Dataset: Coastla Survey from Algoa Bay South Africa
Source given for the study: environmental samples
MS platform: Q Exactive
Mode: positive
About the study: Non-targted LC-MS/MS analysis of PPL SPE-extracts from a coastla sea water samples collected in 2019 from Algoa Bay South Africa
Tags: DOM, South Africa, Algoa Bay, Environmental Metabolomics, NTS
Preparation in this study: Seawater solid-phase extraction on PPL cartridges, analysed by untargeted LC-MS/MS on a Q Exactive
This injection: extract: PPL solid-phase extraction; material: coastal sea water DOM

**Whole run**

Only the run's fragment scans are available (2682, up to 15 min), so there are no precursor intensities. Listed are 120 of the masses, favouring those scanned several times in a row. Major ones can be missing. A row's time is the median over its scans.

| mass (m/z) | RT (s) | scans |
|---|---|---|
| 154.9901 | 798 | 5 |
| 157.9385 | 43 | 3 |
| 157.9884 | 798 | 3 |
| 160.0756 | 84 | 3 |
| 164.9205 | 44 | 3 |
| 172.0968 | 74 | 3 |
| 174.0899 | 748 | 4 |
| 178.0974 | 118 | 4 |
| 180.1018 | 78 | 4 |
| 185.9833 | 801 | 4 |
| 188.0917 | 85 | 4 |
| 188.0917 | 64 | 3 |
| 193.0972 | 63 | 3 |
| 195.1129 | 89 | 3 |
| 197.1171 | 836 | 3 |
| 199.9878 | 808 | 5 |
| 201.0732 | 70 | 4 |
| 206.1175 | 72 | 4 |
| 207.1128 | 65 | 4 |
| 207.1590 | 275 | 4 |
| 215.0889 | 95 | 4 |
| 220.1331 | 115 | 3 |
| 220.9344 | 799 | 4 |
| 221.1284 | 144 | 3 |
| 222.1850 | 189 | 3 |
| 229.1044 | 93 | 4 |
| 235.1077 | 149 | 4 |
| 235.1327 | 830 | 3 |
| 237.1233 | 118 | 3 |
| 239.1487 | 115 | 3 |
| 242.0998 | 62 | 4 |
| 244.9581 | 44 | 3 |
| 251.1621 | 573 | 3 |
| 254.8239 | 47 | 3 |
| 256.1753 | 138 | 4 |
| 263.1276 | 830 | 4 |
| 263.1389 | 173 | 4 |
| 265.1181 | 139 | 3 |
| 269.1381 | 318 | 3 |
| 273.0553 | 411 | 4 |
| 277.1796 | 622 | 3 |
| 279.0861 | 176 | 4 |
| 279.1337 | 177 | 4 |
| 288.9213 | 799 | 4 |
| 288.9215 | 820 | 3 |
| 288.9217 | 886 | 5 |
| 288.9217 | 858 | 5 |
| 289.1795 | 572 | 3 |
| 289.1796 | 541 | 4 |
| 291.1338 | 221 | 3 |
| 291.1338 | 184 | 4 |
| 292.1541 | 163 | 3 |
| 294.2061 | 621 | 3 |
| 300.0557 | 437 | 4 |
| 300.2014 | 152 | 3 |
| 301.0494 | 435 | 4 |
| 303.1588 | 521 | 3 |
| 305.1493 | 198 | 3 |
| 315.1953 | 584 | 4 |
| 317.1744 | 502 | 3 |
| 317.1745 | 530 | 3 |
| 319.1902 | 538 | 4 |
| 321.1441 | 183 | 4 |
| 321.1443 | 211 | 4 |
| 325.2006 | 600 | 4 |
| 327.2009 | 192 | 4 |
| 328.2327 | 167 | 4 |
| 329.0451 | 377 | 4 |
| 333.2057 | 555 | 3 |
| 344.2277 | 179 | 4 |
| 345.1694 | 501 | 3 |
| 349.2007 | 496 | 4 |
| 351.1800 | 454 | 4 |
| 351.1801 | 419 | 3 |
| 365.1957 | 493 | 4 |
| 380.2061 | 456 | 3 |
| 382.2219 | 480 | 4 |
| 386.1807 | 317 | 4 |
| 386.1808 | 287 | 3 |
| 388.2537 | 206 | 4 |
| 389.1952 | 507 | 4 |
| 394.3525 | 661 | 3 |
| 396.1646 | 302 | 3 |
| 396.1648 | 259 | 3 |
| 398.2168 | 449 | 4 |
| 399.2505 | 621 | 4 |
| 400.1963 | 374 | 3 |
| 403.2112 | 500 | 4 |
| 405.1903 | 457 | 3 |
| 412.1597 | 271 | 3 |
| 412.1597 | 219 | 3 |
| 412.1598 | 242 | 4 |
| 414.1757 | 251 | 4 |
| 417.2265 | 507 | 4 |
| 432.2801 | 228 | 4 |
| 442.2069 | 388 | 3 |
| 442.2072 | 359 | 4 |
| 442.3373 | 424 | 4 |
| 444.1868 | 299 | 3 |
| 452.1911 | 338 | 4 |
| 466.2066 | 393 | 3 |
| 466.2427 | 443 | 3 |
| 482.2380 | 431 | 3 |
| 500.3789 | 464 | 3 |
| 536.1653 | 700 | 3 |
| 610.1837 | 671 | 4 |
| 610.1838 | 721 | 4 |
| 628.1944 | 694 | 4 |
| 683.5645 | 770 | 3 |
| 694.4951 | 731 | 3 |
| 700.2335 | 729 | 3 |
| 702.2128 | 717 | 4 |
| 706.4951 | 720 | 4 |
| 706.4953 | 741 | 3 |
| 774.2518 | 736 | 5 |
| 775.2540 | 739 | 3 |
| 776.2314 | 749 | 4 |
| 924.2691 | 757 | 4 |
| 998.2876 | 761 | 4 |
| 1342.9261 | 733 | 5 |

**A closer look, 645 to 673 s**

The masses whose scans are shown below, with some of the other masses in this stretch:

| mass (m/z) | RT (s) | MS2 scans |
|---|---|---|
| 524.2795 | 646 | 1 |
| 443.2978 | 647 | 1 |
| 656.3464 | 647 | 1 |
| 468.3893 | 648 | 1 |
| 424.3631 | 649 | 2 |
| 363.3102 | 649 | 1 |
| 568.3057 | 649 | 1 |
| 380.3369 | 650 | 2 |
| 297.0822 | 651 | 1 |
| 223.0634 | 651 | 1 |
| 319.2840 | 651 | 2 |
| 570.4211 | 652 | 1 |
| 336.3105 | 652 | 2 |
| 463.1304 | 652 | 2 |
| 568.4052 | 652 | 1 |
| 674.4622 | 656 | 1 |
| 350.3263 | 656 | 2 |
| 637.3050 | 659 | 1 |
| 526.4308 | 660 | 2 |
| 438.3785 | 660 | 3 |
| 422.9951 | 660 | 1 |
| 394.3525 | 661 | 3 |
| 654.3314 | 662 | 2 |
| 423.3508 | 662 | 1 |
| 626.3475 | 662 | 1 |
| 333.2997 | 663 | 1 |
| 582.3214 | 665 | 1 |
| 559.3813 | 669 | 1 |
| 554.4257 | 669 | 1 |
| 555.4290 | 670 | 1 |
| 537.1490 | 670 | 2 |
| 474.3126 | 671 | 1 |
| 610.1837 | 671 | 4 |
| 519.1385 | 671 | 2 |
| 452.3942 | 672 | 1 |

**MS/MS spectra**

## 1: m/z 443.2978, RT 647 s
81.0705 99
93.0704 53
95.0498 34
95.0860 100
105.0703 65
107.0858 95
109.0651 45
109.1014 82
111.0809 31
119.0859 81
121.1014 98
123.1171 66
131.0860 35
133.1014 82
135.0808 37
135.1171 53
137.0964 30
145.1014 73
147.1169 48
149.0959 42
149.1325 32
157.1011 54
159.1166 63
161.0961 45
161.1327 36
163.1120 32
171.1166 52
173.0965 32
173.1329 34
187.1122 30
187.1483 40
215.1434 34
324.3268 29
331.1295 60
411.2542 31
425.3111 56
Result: Likely formula C22H44O7 ([M+Na]+, ion C22H44NaO7+). Another ion of the same compound would help confirm this.
Annotated peaks: 215.1434 C15H19O+; 187.1483 C14H19+; 187.1122 C13H15O+; 173.1329 C13H17+; 171.1166 C13H15+; 163.1120 C11H15O+; 161.1327 C12H17+; 159.1166 C12H15+; 157.1011 C12H13+; 149.1325 C11H17+; 147.1169 C11H15+; 137.0964 C9H13O+; 135.1171 C10H15+; 131.0860 C10H11+; 123.1171 C9H15+; 119.0859 C9H11+; 111.0809 C7H11O+; 109.1014 C8H13+; 109.0651 C7H9O+; 107.0858 C8H11+; 105.0703 C8H9+; 95.0860 C7H11+; 95.0498 C6H7O+; 93.0704 C7H9+; 81.0705 C6H9+

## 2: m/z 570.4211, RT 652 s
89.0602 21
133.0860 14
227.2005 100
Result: Likely CCCCCCCCCCCC(=O)OCCOCCOCCOCCOCCOCCOCCOCCO or a close isomer (C28H56O10, [M+NH4]+).
Annotated peaks: 227.2005 C14H27O2+; 89.0602 C4H9O2+

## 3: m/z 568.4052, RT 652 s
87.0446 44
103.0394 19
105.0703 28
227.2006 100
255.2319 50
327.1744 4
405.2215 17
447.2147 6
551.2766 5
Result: [M+NH4]+ of C28H54O10; a weak lead is CCCCCCCCCCCC(=O)OCCOCCOCCOCCOCCOCCOCCC(=O)OC or something close to it.
Annotated peaks: 255.2319 C16H31O2+; 227.2006 C14H27O2+; 105.0703 C8H9+; 103.0394 C4H7O3+; 87.0446 C4H7O2+
Chance of each structure for C28H54O10 [M+NH4]+: 0.07 CCCCCCCCCCCC(=O)OCCOCCOCCOCCOCCOCCOCCC(=O)OC; 0.05 CCCCCCCCCCCC(=O)OCCOCCOCCOCCOCCOCCOCCOC(C)=O; 0.88 other

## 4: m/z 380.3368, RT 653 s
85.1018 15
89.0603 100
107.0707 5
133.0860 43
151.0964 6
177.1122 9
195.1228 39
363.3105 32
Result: Likely 3,6,9,12-Tetraoxatetracosan-1-ol, CCCCCCCCCCCCOCCOCCOCCOCCO or a close isomer (C20H42O5, [M+NH4]+).
Annotated peaks: 363.3105 C20H43O5+ (loss of NH3); 195.1228 C8H19O5+ (loss of C12H27N); 151.0964 C6H15O4+; 107.0707 C4H11O3+; 85.1018 C6H13+

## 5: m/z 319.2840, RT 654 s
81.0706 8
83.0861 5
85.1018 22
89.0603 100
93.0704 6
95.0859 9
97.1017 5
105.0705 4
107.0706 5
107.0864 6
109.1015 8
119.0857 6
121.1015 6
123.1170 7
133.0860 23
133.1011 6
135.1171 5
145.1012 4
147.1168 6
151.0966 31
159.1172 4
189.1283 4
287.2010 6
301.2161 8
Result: Likely Triethylene Glycol Monododecyl Ether, CCCCCCCCCCCCOCCOCCOCCO or a close isomer (C18H38O4, [M+H]+). Class: Organooxygen compounds.
Annotated peaks: 151.0966 C6H15O4+ (loss of C12H24); 147.1168 C11H15+; 135.1171 C10H15+; 123.1170 C9H15+; 119.0857 C9H11+; 109.1015 C8H13+; 107.0864 C8H11+; 107.0706 C4H11O3+; 105.0705 C8H9+; 97.1017 C7H13+; 95.0859 C7H11+; 93.0704 C7H9+; 85.1018 C6H13+; 83.0861 C6H11+; 81.0706 C6H9+

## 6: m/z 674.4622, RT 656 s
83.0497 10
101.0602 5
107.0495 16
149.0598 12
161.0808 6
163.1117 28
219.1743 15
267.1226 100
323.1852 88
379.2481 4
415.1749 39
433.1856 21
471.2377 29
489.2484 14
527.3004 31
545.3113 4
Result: [M+NH4]+ of C39H60O8, probably CC(C)(C)c1cc(CCC(=O)OCC(CO)(CO)COC(=O)CCc2cc(C(C)(C)C)c(O)c(C(C)(C)C)c2)cc(C(C)(C)C)c1O. Class: Benzene and substituted derivatives.
Annotated peaks: 545.3113 C31H45O8+ (loss of C8H19N); 489.2484 C27H37O8+ (loss of C12H27N); 433.1856 C23H29O8+; 379.2481 C22H35O5+; 323.1852 C18H27O5+; 267.1226 C14H19O5+; 219.1743 C15H23O+ (*Cc1cc(C(C)(C)C)c(O)c(C(C)(C)C)c1); 163.1117 C11H15O+; 161.0808 C7H13O4+; 149.0598 C9H9O2+; 107.0495 C7H7O+ hydroxybenzyl; 101.0602 C5H9O2+; 83.0497 C5H7O+
Chance of each structure for C39H60O8 [M+NH4]+: 0.77 CC(C)(C)c1cc(CCC(=O)OCC(CO)(CO)COC(=O)CCc2cc(C(C)(C)C)c(O)c(C(C)(C)C)c2)cc(C(C)(C)C)c1O; 0.23 other

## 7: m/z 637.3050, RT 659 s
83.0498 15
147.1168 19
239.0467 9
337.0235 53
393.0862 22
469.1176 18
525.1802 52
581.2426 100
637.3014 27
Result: Tentatively CC(C)(C)c1ccc(OP2(=O)OCC3(CO2)COP(=O)(Oc2ccc(C(C)(C)C)cc2C(C)(C)C)OC3)c(C(C)(C)C)c1 (C33H50O8P2, [M+H]+).
Annotated peaks: 637.3014 C33H51O8P2+ (precursor); 581.2426 C29H43O8P2+ (loss of C4H8); 525.1802 C25H35O8P2+ (loss of C8H16); 469.1176 C21H27O8P2+ (loss of C12H24); 393.0862 C15H23O8P2+; 337.0235 C11H15O8P2+; 239.0467 C11H12O4P+; 147.1168 C11H15+; 83.0498 C5H7O+
Chance of each structure for C33H50O8P2 [M+H]+: 0.64 CC(C)(C)c1ccc(OP2(=O)OCC3(CO2)COP(=O)(Oc2ccc(C(C)(C)C)cc2C(C)(C)C)OC3)c(C(C)(C)C)c1; 0.36 other

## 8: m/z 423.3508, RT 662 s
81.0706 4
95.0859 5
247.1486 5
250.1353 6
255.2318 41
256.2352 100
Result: Best ion formula, uncertain: C22H48NO6+. The selected precursor is its M+1 isotope peak.

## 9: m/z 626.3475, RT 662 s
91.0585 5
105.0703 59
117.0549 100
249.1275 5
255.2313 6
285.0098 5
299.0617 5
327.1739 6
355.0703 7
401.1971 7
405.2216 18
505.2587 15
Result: Best ion formula, uncertain: C39H48NO6+.
Annotated peaks: 505.2587 C31H37O6+ (loss of C8H11N); 405.2216 C30H29O+; 401.1971 C23H29O6+; 327.1739 C24H23O+; 255.2313 C16H31O2+; 249.1275 C18H17O+; 117.0549 C5H9O3+; 105.0703 C8H9+

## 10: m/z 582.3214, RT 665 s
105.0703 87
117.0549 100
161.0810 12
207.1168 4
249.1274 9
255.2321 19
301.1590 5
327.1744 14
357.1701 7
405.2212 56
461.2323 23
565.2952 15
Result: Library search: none. Ranked ion formulas (unconfirmed): C37H44NO5+, score 0.80; C29H48N3O7S+, score 0.09. Assuming C37H44NO5+: assigned ions: 565.2952 C37H41O5+, 461.2323 C29H33O5+, 405.2212 C30H29O+, 357.1701 C21H25O5+, 327.1744 C24H23O+, 301.1590 C22H21O+, 255.2321 C16H31O2+, 249.1274 C18H17O+, 207.1168 C16H15+, 161.0810 C7H13O4+, 117.0549 C5H9O3+, 105.0703 C8H9+. Mass differences fit NH3 to 565.2952.

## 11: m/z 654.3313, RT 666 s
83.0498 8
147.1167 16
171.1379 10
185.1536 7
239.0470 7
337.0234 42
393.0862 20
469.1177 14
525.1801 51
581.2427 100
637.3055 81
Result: Appears at about the same time as scan 7, and together they fit one molecule, C33H50O8P2, as [M+H]+ there and [M+NH4]+ here. Tentatively CC(C)(C)c1ccc(OP2(=O)OCC3(CO2)COP(=O)(Oc2ccc(C(C)(C)C)cc2C(C)(C)C)OC3)c(C(C)(C)C)c1 (C33H50O8P2, [M+NH4]+). Class: Organic phosphoric acids and derivatives.
Annotated peaks: 637.3055 C33H51O8P2+ (loss of NH3); 581.2427 C29H43O8P2+ (loss of C4H11N); 525.1801 C25H35O8P2+ (loss of C8H19N); 469.1177 C21H27O8P2+ (loss of C12H27N); 393.0862 C15H23O8P2+; 337.0234 C11H15O8P2+; 239.0470 C11H12O4P+; 185.1536 C11H21O2+; 171.1379 C10H19O2+; 147.1167 C11H15+; 83.0498 C5H7O+
Chance of each structure for C33H50O8P2 [M+NH4]+: 0.65 CC(C)(C)c1ccc(OP2(=O)OCC3(CO2)COP(=O)(Oc2ccc(C(C)(C)C)cc2C(C)(C)C)OC3)c(C(C)(C)C)c1; 0.35 other

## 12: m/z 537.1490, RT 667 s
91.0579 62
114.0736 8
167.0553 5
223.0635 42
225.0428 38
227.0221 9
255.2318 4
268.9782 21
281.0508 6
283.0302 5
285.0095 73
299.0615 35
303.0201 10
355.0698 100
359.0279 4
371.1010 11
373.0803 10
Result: Reads as siloxane background ion.

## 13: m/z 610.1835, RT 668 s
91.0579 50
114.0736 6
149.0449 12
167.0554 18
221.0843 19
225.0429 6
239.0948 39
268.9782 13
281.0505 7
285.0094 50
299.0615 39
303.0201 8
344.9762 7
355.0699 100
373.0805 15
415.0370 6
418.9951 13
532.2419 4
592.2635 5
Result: Reads as siloxane background ion.

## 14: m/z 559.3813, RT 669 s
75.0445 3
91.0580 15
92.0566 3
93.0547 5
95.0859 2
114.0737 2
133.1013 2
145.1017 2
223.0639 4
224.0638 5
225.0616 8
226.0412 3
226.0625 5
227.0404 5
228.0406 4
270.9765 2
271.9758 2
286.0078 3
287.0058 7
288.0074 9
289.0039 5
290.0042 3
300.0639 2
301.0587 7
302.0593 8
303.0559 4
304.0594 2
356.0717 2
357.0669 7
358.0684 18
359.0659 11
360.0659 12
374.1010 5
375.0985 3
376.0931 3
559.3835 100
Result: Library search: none. No formula scored well. Small ions: 95.0859 C7H11+, 93.0547 C3H9O3+, 75.0445 C3H7O2+.

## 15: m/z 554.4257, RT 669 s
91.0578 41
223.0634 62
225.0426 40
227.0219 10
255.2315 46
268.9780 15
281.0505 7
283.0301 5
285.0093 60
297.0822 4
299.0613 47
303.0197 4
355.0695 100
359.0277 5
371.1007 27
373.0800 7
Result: Reads as siloxane background ion.

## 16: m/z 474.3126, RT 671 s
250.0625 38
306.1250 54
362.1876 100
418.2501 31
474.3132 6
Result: Best ion formula, uncertain: C28H45NO3P+. Class: Benzene and substituted derivatives.
Annotated peaks: 474.3132 C28H45NO3P+ (precursor); 418.2501 C24H37NO3P+ (loss of C4H8); 362.1876 C20H29NO3P+ (loss of C8H16); 306.1250 C16H21NO3P+ (loss of C12H24); 250.0625 C12H13NO3P+
Chance of each structure for C28H44NO3P [M+H]+: 0.18 CC(C)(C)c1ccc(OP(N)(=O)Oc2ccc(C(C)(C)C)cc2C(C)(C)C)c(C(C)(C)C)c1 (in silico); 0.82 other

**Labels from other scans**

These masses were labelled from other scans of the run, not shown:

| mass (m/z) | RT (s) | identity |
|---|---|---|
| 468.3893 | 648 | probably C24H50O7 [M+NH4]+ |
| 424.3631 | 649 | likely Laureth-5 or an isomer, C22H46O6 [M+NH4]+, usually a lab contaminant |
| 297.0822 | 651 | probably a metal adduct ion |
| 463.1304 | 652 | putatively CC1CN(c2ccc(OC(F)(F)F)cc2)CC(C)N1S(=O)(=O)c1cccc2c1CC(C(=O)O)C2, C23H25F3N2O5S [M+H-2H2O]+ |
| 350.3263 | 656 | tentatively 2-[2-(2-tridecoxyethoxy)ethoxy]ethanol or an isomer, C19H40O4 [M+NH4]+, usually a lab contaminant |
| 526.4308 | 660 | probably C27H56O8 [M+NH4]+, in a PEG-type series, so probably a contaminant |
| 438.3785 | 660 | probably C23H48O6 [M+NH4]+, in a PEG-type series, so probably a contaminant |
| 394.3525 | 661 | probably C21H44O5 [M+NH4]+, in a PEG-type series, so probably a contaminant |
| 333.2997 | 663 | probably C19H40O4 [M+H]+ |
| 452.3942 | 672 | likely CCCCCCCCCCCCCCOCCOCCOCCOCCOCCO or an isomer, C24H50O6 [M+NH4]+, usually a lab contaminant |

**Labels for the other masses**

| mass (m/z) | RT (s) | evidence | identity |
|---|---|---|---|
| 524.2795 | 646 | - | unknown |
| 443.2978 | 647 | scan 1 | probably C22H44O7 [M+Na]+ |
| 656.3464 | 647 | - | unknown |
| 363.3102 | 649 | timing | probably [M+H]+ of the molecule that gives 380.3369 (likely 3,6,9,12-Tetraoxatetracosan-1-ol or an isomer), usually a lab contaminant |
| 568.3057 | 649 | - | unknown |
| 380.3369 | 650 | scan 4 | likely 3,6,9,12-Tetraoxatetracosan-1-ol or an isomer, C20H42O5 [M+NH4]+, usually a lab contaminant |
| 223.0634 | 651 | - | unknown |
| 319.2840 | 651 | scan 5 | likely Triethylene Glycol Monododecyl Ether or an isomer, C18H38O4 [M+H]+, usually a lab contaminant |
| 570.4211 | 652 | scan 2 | likely CCCCCCCCCCCC(=O)OCCOCCOCCOCCOCCOCCOCCOCCO or an isomer, C28H56O10 [M+NH4]+, usually a lab contaminant |
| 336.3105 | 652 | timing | probably [M+NH4]+ of the molecule that gives 319.2840 (likely Triethylene Glycol Monododecyl Ether or an isomer), usually a lab contaminant |
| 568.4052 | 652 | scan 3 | tentatively CCCCCCCCCCCC(=O)OCCOCCOCCOCCOCCOCCOCCC(=O)OC or an isomer, C28H54O10 [M+NH4]+, usually a lab contaminant |
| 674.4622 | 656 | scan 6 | likely CC(C)(C)c1cc(CCC(=O)OCC(CO)(CO)COC(=O)CCc2cc(C(C)(C)C)c(O)c(C(C)(C)C)c2)cc(C(C)(C)C)c1O, C39H60O8 [M+NH4]+, usually a lab contaminant |
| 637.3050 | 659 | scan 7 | tentatively CC(C)(C)c1ccc(OP2(=O)OCC3(CO2)COP(=O)(Oc2ccc(C(C)(C)C)cc2C(C)(C)C)OC3)c(C(C)(C)C)c1, C33H50O8P2 [M+H]+, usually a lab contaminant |
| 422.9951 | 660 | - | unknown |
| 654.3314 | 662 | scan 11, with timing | probably [M+NH4]+ of the molecule that gives 637.3050 (C33H50O8P2), usually a lab contaminant |
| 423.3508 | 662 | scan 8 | perhaps an isotope peak of C22H48NO6+ |
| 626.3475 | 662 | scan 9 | tentatively C39H48NO6+ |
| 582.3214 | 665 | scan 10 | unknown |
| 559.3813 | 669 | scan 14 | unknown |
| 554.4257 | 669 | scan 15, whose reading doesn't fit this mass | unknown |
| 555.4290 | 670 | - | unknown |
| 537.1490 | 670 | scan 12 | probably a siloxane background ion |
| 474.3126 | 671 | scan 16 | tentatively C28H45NO3P+ |
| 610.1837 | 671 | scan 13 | probably a siloxane background ion |
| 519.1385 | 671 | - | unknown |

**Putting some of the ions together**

- At 650 s, 2 masses probably come from one molecule, likely 3,6,9,12-Tetraoxatetracosan-1-ol or an isomer (C20H42O5), usually a lab contaminant: 380.3369 [M+NH4]+ and 363.3102 [M+H]+.
- At 651 s, 2 masses probably come from one molecule, likely Triethylene Glycol Monododecyl Ether or an isomer (C18H38O4), usually a lab contaminant: 319.2840 [M+H]+ and 336.3105 [M+NH4]+.
- At 659 s, 2 masses probably come from one molecule, tentatively CC(C)(C)c1ccc(OP2(=O)OCC3(CO2)COP(=O)(Oc2ccc(C(C)(C)C)cc2C(C)(C)C)OC3)c(C(C)(C)C)c1 (C33H50O8P2), usually a lab contaminant: 637.3050 [M+H]+ and 654.3314 [M+NH4]+.